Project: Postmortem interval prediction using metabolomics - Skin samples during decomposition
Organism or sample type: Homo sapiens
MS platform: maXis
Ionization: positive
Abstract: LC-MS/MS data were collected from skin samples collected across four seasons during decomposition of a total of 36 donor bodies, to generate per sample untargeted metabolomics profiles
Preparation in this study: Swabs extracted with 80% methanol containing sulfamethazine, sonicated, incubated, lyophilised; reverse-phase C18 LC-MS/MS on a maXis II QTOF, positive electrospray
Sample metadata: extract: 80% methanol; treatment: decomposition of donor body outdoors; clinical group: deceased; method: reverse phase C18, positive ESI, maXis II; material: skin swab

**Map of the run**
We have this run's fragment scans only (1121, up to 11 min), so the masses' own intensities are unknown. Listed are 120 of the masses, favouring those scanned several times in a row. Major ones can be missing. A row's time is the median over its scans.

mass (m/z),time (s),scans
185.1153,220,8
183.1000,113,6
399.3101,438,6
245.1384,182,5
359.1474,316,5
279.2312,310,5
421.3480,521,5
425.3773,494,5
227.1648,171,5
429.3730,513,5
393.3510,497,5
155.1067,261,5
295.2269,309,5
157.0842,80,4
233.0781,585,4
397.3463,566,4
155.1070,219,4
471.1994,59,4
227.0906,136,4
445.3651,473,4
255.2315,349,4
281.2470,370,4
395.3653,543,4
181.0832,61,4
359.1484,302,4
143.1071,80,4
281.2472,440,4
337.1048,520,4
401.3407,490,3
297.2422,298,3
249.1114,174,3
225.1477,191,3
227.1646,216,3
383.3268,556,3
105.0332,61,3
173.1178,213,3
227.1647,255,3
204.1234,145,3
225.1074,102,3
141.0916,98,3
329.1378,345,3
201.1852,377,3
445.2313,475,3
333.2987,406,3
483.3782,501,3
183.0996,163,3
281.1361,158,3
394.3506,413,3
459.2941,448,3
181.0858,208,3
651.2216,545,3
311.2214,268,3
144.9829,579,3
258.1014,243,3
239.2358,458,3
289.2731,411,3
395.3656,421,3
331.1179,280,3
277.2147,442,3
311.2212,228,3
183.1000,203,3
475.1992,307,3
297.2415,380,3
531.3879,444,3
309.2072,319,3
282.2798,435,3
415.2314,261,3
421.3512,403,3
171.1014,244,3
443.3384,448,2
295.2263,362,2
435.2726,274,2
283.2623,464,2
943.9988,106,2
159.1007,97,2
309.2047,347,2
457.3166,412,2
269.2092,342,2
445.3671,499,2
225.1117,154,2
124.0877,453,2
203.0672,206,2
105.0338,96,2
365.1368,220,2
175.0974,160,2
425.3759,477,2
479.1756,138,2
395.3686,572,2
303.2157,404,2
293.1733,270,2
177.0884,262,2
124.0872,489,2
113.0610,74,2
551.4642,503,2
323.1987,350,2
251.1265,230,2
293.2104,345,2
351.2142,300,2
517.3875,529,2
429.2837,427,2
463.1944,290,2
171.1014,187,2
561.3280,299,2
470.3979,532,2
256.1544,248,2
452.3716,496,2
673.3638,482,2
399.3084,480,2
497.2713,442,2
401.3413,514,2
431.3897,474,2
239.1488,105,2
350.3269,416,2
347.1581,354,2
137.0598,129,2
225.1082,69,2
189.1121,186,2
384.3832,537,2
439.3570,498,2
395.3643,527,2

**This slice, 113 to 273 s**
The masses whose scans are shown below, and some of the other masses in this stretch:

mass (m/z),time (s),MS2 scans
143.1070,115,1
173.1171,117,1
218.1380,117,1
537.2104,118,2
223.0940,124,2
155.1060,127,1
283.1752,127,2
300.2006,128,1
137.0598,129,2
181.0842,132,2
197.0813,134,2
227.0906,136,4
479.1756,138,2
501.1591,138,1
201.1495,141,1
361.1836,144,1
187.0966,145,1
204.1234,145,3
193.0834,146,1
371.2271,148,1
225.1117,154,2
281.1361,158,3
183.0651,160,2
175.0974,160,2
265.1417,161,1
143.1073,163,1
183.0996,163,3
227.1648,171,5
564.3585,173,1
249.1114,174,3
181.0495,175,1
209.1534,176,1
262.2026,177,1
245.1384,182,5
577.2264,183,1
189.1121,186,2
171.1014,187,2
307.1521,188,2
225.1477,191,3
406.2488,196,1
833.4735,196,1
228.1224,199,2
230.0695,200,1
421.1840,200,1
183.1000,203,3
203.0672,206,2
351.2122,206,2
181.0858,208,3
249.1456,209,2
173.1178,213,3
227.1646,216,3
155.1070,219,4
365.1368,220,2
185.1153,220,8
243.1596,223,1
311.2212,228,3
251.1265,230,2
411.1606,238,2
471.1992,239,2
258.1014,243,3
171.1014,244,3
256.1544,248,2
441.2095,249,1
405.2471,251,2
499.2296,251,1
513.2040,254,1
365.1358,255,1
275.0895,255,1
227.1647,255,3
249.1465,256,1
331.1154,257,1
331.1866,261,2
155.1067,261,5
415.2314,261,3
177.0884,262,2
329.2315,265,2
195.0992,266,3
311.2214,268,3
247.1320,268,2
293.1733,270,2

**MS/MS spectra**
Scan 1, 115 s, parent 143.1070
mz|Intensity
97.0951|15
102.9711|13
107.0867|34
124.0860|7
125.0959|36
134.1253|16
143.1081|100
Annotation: Ion C8H15O2+, likely [M+H]+ of C8H14O2; structure open. A better scan would help confirm this. Estimated probability 0.89.
Ranked candidates for C8H14O2 [M+H]+: gamma-Octanolactone, CCCCC1CCC(=O)O1, p=0.18; CCCC1CCCC(=O)O1, p=0.10; none of these, p=0.72
Peaks: 107.0867: C8H11+; 125.0959: C8H13O+; 143.1081: C8H15O2+ precursor

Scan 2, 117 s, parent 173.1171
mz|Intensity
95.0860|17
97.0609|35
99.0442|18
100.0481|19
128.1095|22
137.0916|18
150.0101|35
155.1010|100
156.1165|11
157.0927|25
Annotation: Best ion formula, uncertain: C9H17O3+. Another ion of the same compound would help confirm this. Much of the strong signal is not assigned to this ion.

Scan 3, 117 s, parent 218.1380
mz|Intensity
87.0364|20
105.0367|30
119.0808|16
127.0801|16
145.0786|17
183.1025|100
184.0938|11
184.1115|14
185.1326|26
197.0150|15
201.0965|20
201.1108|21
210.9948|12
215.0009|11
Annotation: Best ion formula, uncertain: C10H20NO4+. Much of the strong signal is not assigned to this ion.

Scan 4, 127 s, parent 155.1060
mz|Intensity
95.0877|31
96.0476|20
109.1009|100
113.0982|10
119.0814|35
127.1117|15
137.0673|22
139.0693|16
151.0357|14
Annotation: Ion C9H15O2+, likely [M+H]+ of C9H14O2; structure open.

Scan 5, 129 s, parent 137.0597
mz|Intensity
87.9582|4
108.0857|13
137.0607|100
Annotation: Ion formula C8H9O2+; adduct and structure open. A better scan would help confirm this.

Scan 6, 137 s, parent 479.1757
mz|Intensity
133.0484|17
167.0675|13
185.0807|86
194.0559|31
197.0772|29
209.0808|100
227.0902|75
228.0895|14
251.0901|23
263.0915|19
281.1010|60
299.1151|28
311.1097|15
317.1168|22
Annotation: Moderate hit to Kelampayoside A, COc1cc(OC2OC(COC3OCC(O)(CO)C3O)C(O)C(O)C2O)cc(OC)c1OC; C20H30O13 as [M+H]+. The formula is firmer than the structure. Belongs to Organooxygen compounds.
Peaks: 133.0484: C5H9O4+; 185.0807: C9H13O4+; 209.0808: C11H13O4+; 227.0902: C11H15O5+; 251.0901: C13H15O5+; 263.0915: C14H15O5+; 281.1010: C14H17O6+; 299.1151: C14H19O7+; 311.1097: C15H19O7+

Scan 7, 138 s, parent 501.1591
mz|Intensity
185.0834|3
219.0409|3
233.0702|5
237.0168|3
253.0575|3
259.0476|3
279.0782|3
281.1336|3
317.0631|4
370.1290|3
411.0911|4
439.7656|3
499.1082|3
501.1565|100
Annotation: Elutes with scan 6, and together they fit one molecule, C20H30O13, as [M+H]+ there and [M+Na]+ here. The ion is then C20H30NaO13+.
Peaks: 253.0575: C8H13O9+; 259.0476: C10H11O8+; 281.1336: C13H22NaO5+; 501.1565: C20H30NaO13+ precursor

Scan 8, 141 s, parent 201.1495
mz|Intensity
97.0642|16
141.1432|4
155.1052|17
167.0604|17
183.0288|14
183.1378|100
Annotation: Tentative formulas, best first: C11H21O3+, score 0.79. Top candidate: [M+H]+ of C11H20O3. If C11H21O3+: fragment formulas: 183.1378 C11H19O2+, 155.1052 C9H15O2+, 97.0642 C6H9O+.

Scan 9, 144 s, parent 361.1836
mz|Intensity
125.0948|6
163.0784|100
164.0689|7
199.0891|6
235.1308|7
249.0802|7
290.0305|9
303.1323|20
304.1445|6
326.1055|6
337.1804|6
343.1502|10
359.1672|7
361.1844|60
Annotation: Best ion formula, uncertain: C20H26NO5+. What was isolated is the M+1 isotope of that ion.

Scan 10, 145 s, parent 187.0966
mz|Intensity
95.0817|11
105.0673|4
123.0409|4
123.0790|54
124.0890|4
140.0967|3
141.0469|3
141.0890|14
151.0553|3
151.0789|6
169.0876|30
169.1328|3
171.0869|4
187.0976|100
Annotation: Ion C9H15O4+, likely [M+H]+ of C9H14O4; structure open. Estimated probability 0.93.
Ranked candidates for C9H14O4 [M+H]+: 3-(7-oxooxepan-2-yl)propanoic acid, O=C(O)CCC1CCCCC(=O)O1, p=0.06; none of these, p=0.94
Peaks: 123.0790: C8H11O+; 169.0876: C9H13O3+; 187.0976: C9H15O4+ precursor

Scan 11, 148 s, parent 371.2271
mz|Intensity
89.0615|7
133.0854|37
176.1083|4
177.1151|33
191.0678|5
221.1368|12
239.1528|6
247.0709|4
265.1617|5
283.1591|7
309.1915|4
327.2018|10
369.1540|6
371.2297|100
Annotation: Ion formula C16H35O9+; adduct and structure open. Estimated probability 0.96.
Peaks: 89.0615: C4H9O2+; 133.0854: C6H13O3+; 221.1368: C10H21O5+; 265.1617: C12H25O6+; 309.1915: C14H29O7+; 327.2018: C14H31O8+; 371.2297: C16H35O9+ precursor

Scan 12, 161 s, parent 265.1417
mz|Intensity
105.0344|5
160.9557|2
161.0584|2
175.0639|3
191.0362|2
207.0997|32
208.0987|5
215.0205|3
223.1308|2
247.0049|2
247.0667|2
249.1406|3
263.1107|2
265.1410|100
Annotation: Ion formula C15H21O4+; adduct and structure open. A better scan would help confirm this. Estimated probability 0.91.
Peaks: 105.0344: C7H5O+; 161.0584: C10H9O2+; 207.0997: C12H15O3+; 223.1308: C13H19O3+; 265.1410: C15H21O4+ precursor

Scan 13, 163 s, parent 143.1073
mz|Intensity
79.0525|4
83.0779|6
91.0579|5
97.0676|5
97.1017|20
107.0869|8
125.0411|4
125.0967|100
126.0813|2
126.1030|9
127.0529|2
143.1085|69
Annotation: Ion C8H15O2+, likely [M+H]+ of C8H14O2; structure open. Estimated probability 0.96. Class: Lactones.
Ranked candidates for C8H14O2 [M+H]+: CCCC1CCCC(=O)O1, p=0.28; gamma-Octanolactone, CCCCC1CCC(=O)O1, p=0.12; none of these, p=0.60
Peaks: 79.0525: C6H7+; 97.1017: C7H13+; 107.0869: C8H11+; 125.0967: C8H13O+; 143.1085: C8H15O2+ precursor

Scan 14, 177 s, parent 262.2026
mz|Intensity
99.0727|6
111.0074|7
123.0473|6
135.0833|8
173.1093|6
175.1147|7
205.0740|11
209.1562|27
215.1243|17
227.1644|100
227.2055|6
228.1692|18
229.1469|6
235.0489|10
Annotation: Ion C13H28NO4+, likely [M+NH4]+ of C13H24O4; structure open. A better scan would help confirm this. Estimated probability 0.91.
Peaks: 227.1644: C13H23O3+

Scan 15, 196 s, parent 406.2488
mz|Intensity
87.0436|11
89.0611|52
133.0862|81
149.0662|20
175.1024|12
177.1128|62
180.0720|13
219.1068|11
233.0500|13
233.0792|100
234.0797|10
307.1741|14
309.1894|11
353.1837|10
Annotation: Small ions: 89.0611 C4H9O2+, 87.0436 C4H7O2+. Commonly read as 89.0611 (polyethylene glycol unit), though other structures fit.

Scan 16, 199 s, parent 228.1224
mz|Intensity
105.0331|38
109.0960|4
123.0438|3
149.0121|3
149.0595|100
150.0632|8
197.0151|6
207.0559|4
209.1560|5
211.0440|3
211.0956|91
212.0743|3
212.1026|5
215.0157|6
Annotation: Likely 2-(2-Hydroxyethoxy)ethyl benzoate, O=C(OCCOCCO)c1ccccc1 (C11H14O4, [M+NH4]+). Estimated probability 0.78. Class: Benzene and substituted derivatives.
Ranked candidates for C11H14O4 [M+NH4]+: 2-(2-Hydroxyethoxy)ethyl benzoate, O=C(OCCOCCO)c1ccccc1, p=0.78; none of these, p=0.22
Peaks: 105.0331: C7H5O+ benzoyl; 149.0595: C9H9O2+ (*CCOC(=O)c1ccccc1); 211.0956: C11H15O4+

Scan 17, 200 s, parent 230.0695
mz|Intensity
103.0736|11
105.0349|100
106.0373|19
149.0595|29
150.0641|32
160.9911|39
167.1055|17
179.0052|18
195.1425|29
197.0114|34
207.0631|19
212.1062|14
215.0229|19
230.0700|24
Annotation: Tentative formulas, best first: C8H13N3O3P+, score 0.21.

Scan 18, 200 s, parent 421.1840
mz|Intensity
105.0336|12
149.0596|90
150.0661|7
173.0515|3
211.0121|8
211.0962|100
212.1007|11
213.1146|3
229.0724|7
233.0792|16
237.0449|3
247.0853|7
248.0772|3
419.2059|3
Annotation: Comes out with scan 16, and the two masses fit one molecule, C11H14O4, as [M+NH4]+ there and [2M+H]+ here. So this ion is probably C22H29O8+.
Peaks: 105.0336: C7H5O+; 149.0596: C9H9O2+; 211.0962: C11H15O4+; 229.0724: C10H13O6+; 233.0792: C13H13O4+

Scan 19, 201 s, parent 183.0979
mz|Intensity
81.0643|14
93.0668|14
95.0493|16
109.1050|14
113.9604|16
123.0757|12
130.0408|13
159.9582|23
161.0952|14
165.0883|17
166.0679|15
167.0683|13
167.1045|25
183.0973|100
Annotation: Best ion formula, uncertain: C6H11N6O+.

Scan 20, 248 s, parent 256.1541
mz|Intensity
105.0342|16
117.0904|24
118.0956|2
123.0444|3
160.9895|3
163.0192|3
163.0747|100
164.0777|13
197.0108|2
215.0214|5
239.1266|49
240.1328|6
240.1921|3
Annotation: Ion C13H22NO4+, likely [M+NH4]+ of C13H18O4; structure open. Estimated probability 0.97. Class: Benzene and substituted derivatives.
Ranked candidates for C13H18O4 [M+NH4]+: 1-(2-hydroxypropoxy)propan-2-yl benzoate, CC(O)COCC(C)OC(=O)c1ccccc1, p=0.28; 1-(1-hydroxypropan-2-yloxy)propan-2-yl benzoate, CC(CO)OCC(C)OC(=O)c1ccccc1, p=0.09; 2-(2-hydroxypropoxy)propyl benzoate, CC(O)COC(C)COC(=O)c1ccccc1, p=0.07; 2-(1-hydroxypropan-2-yloxy)propyl benzoate, CC(CO)OC(C)COC(=O)c1ccccc1, p=0.03; none of these, p=0.53
Peaks: 105.0342: C7H5O+; 117.0904: C6H13O2+; 163.0747: C10H11O2+; 239.1266: C13H19O4+

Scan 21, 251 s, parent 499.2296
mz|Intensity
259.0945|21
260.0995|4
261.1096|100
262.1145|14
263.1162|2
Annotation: Elutes with scan 20, and together they fit one molecule, C13H18O4, as [M+NH4]+ there and [2M+Na]+ here. So this ion is probably C26H36NaO8+.

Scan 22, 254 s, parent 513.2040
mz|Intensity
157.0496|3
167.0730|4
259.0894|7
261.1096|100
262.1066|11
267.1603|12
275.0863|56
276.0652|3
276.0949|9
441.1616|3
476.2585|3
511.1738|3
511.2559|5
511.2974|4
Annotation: Ion C26H34NaO9+, likely [M+Na]+ of C26H34O9; structure open. A better scan would help confirm this. Estimated probability 0.78.
Peaks: 267.1603: C15H23O4+

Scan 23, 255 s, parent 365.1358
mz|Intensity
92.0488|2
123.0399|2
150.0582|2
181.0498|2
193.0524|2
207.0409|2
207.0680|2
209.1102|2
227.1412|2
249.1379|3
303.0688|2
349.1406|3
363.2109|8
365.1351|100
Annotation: Ion formula C20H22NaO5+; adduct and structure open. Another ion of the same compound would help confirm this.

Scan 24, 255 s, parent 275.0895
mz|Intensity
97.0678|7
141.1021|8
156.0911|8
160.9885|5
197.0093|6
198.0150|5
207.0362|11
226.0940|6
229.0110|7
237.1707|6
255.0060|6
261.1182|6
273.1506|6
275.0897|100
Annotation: Ion formula C13H16NaO5+; adduct and structure open. Another ion of the same compound would help confirm this.

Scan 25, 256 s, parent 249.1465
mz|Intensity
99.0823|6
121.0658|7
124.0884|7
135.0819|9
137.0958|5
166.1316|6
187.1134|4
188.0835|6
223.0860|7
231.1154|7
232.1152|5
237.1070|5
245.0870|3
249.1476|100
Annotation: Best ion formula, uncertain: C15H21O3+. A better scan would help confirm this. Estimated probability 0.79.
Ranked candidates for C15H20O3 [M+H]+: Bisabolangelone, CC(C)=CC=C1OC2CC(C)=CC(=O)C2C1(C)O, p=0.11; Curcumadionol, CC(=O)CCc1ccc(C(C)(C)O)c(=O)cc1C, p=0.04; none of these, p=0.85
Peaks: 99.0823: C6H11O+; 121.0658: C8H9O+; 135.0819: C9H11O+; 137.0958: C9H13O+; 187.1134: C13H15O+; 249.1476: C15H21O3+ precursor

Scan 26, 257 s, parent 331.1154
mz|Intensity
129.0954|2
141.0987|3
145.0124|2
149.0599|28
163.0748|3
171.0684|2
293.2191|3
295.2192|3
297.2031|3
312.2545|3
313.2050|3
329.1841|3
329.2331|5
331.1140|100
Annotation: Ion C18H19O6+, likely [M+H]+ of C18H18O6; structure open. A better scan would help confirm this. Estimated probability 0.74.
Peaks: 145.0124: C5H5O5+; 149.0599: C9H9O2+; 163.0748: C10H11O2+; 331.1140: C18H19O6+ precursor

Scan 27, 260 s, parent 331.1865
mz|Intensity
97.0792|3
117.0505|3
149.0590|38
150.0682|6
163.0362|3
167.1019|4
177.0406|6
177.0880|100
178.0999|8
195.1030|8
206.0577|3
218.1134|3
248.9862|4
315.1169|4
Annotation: Best ion formula, uncertain: C20H27O4+. A better scan would help confirm this. Much of the strong signal is not assigned to this ion.

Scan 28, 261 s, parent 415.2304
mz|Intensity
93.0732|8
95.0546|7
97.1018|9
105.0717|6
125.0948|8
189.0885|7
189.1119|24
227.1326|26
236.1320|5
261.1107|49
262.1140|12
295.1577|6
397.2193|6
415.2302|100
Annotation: Best ion formula, uncertain: C21H35O8+. Another ion of the same compound would help confirm this.

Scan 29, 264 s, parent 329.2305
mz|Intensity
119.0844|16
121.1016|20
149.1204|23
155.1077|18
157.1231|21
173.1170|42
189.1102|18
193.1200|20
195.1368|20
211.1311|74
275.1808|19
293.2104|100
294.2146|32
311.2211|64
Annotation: Ion C18H33O5+, likely [M+H]+ of C18H32O5; structure open. Estimated probability 0.78.
Peaks: 119.0844: C9H11+; 121.1016: C9H13+; 155.1077: C9H15O2+; 157.1231: C9H17O2+; 173.1170: C9H17O3+; 189.1102: C9H17O4+; 195.1368: C12H19O2+; 211.1311: C12H19O3+; 293.2104: C18H29O3+; 311.2211: C18H31O4+

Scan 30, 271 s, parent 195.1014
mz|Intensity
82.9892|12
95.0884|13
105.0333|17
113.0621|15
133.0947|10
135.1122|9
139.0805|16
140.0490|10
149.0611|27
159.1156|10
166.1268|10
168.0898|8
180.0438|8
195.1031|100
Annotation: Best ion formula, uncertain: C11H15O3+. A better scan would help confirm this.

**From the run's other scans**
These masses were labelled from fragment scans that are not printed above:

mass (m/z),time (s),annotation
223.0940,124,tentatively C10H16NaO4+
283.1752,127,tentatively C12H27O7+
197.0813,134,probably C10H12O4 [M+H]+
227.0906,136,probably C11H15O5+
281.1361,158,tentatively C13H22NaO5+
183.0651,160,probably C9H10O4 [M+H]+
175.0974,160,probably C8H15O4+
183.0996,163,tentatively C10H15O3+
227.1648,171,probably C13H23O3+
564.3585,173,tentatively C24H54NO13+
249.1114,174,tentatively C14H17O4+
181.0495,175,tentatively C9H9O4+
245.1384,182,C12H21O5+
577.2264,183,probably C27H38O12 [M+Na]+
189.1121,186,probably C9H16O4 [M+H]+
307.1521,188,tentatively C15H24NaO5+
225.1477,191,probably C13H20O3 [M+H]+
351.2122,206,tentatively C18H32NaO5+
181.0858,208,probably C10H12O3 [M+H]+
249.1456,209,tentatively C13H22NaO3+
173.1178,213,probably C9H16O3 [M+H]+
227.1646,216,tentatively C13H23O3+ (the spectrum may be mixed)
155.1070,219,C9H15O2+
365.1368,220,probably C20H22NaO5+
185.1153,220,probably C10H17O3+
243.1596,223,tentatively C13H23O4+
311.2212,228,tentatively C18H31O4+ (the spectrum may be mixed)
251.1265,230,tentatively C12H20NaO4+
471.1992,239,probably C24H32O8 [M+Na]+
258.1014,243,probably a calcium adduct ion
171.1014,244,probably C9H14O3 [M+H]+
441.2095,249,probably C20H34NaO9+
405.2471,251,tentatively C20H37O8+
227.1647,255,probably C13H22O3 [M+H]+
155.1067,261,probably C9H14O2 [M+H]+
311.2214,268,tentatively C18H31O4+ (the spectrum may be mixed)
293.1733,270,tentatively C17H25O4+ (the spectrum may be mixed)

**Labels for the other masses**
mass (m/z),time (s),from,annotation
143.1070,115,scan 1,probably C8H14O2 [M+H]+
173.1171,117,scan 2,tentatively C9H17O3+ (the spectrum may be mixed)
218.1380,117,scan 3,tentatively C10H20NO4+ (the spectrum may be mixed)
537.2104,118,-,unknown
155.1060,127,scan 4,probably C9H14O2 [M+H]+
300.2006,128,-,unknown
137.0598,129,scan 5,probably C8H9O2+
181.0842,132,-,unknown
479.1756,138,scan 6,"tentatively Kelampayoside A or an isomer, C20H30O13 [M+H]+"
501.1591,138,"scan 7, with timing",probably [M+Na]+ of the molecule that gives 479.1756 (tentatively Kelampayoside A or an isomer)
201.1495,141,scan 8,unknown
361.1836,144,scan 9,perhaps an isotope peak of C20H26NO5+
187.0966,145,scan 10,probably C9H14O4 [M+H]+
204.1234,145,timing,probably [M+NH4]+ of the molecule that gives 187.0966 (C9H14O4)
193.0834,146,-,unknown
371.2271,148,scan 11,C16H35O9+
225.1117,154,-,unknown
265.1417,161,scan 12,probably C15H21O4+
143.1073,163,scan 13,probably C8H14O2 [M+H]+
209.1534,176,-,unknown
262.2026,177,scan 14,probably C13H24O4 [M+NH4]+
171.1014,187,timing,probably [M+H-H2O]+ of the molecule that gives 189.1121 (C9H16O4)
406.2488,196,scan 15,unknown
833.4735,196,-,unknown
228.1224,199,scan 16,"likely 2-(2-Hydroxyethoxy)ethyl benzoate, C11H14O4 [M+NH4]+, usually a lab contaminant"
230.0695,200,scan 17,unknown
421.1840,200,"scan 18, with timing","probably [2M+H]+ of the molecule that gives 228.1224 (likely 2-(2-Hydroxyethoxy)ethyl benzoate), usually a lab contaminant"
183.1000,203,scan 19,tentatively C6H11N6O+
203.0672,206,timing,probably [M+Na]+ of the molecule that gives 181.0858 (C10H12O3)
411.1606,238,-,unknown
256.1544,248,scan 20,probably C13H18O4 [M+NH4]+
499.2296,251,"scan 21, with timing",probably [2M+Na]+ of the molecule that gives 256.1544 (C13H18O4)
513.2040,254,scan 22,probably C26H34O9 [M+Na]+
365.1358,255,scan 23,probably C20H22NaO5+
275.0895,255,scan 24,probably C13H16NaO5+
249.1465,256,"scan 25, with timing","tentatively C15H21O3+, though it may just be [M+Na]+ of the molecule that gives 227.1647 (C13H22O3)"
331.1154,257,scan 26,probably C18H18O6 [M+H]+
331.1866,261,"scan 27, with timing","tentatively C20H27O4+ (the spectrum may be mixed), though it may just be [2M+Na]+ of the molecule that gives 155.1067 (C9H14O2)"
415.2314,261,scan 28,tentatively C21H35O8+
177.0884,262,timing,probably [M+Na]+ of the molecule that gives 155.1067 (C9H14O2)
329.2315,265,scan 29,probably C18H32O5 [M+H]+
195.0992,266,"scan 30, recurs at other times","tentatively C11H15O3+ (perhaps background, or a peak's tail)"
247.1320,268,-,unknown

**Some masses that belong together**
- At 138 s, 2 masses probably come from one molecule, tentatively Kelampayoside A or an isomer (C20H30O13): 479.1756 [M+H]+ and 501.1591 [M+Na]+.
- At 145 s, 2 masses probably come from one molecule, C9H14O4: 187.0966 [M+H]+ and 204.1234 [M+NH4]+.
- At 186 s, 2 masses probably come from one molecule, C9H16O4: 189.1121 [M+H]+ and 171.1014 [M+H-H2O]+.
- At 199 s, 2 masses probably come from one molecule, likely 2-(2-Hydroxyethoxy)ethyl benzoate (C11H14O4), usually a lab contaminant: 228.1224 [M+NH4]+ and 421.1840 [2M+H]+.
- At 208 s, 2 masses probably come from one molecule, C10H12O3: 181.0858 [M+H]+ and 203.0672 [M+Na]+.
- At 248 s, 2 masses probably come from one molecule, C13H18O4: 256.1544 [M+NH4]+ and 499.2296 [2M+Na]+.
- At 261 s, 2 masses probably come from one molecule, C9H14O2: 155.1067 [M+H]+ and 177.0884 [M+Na]+.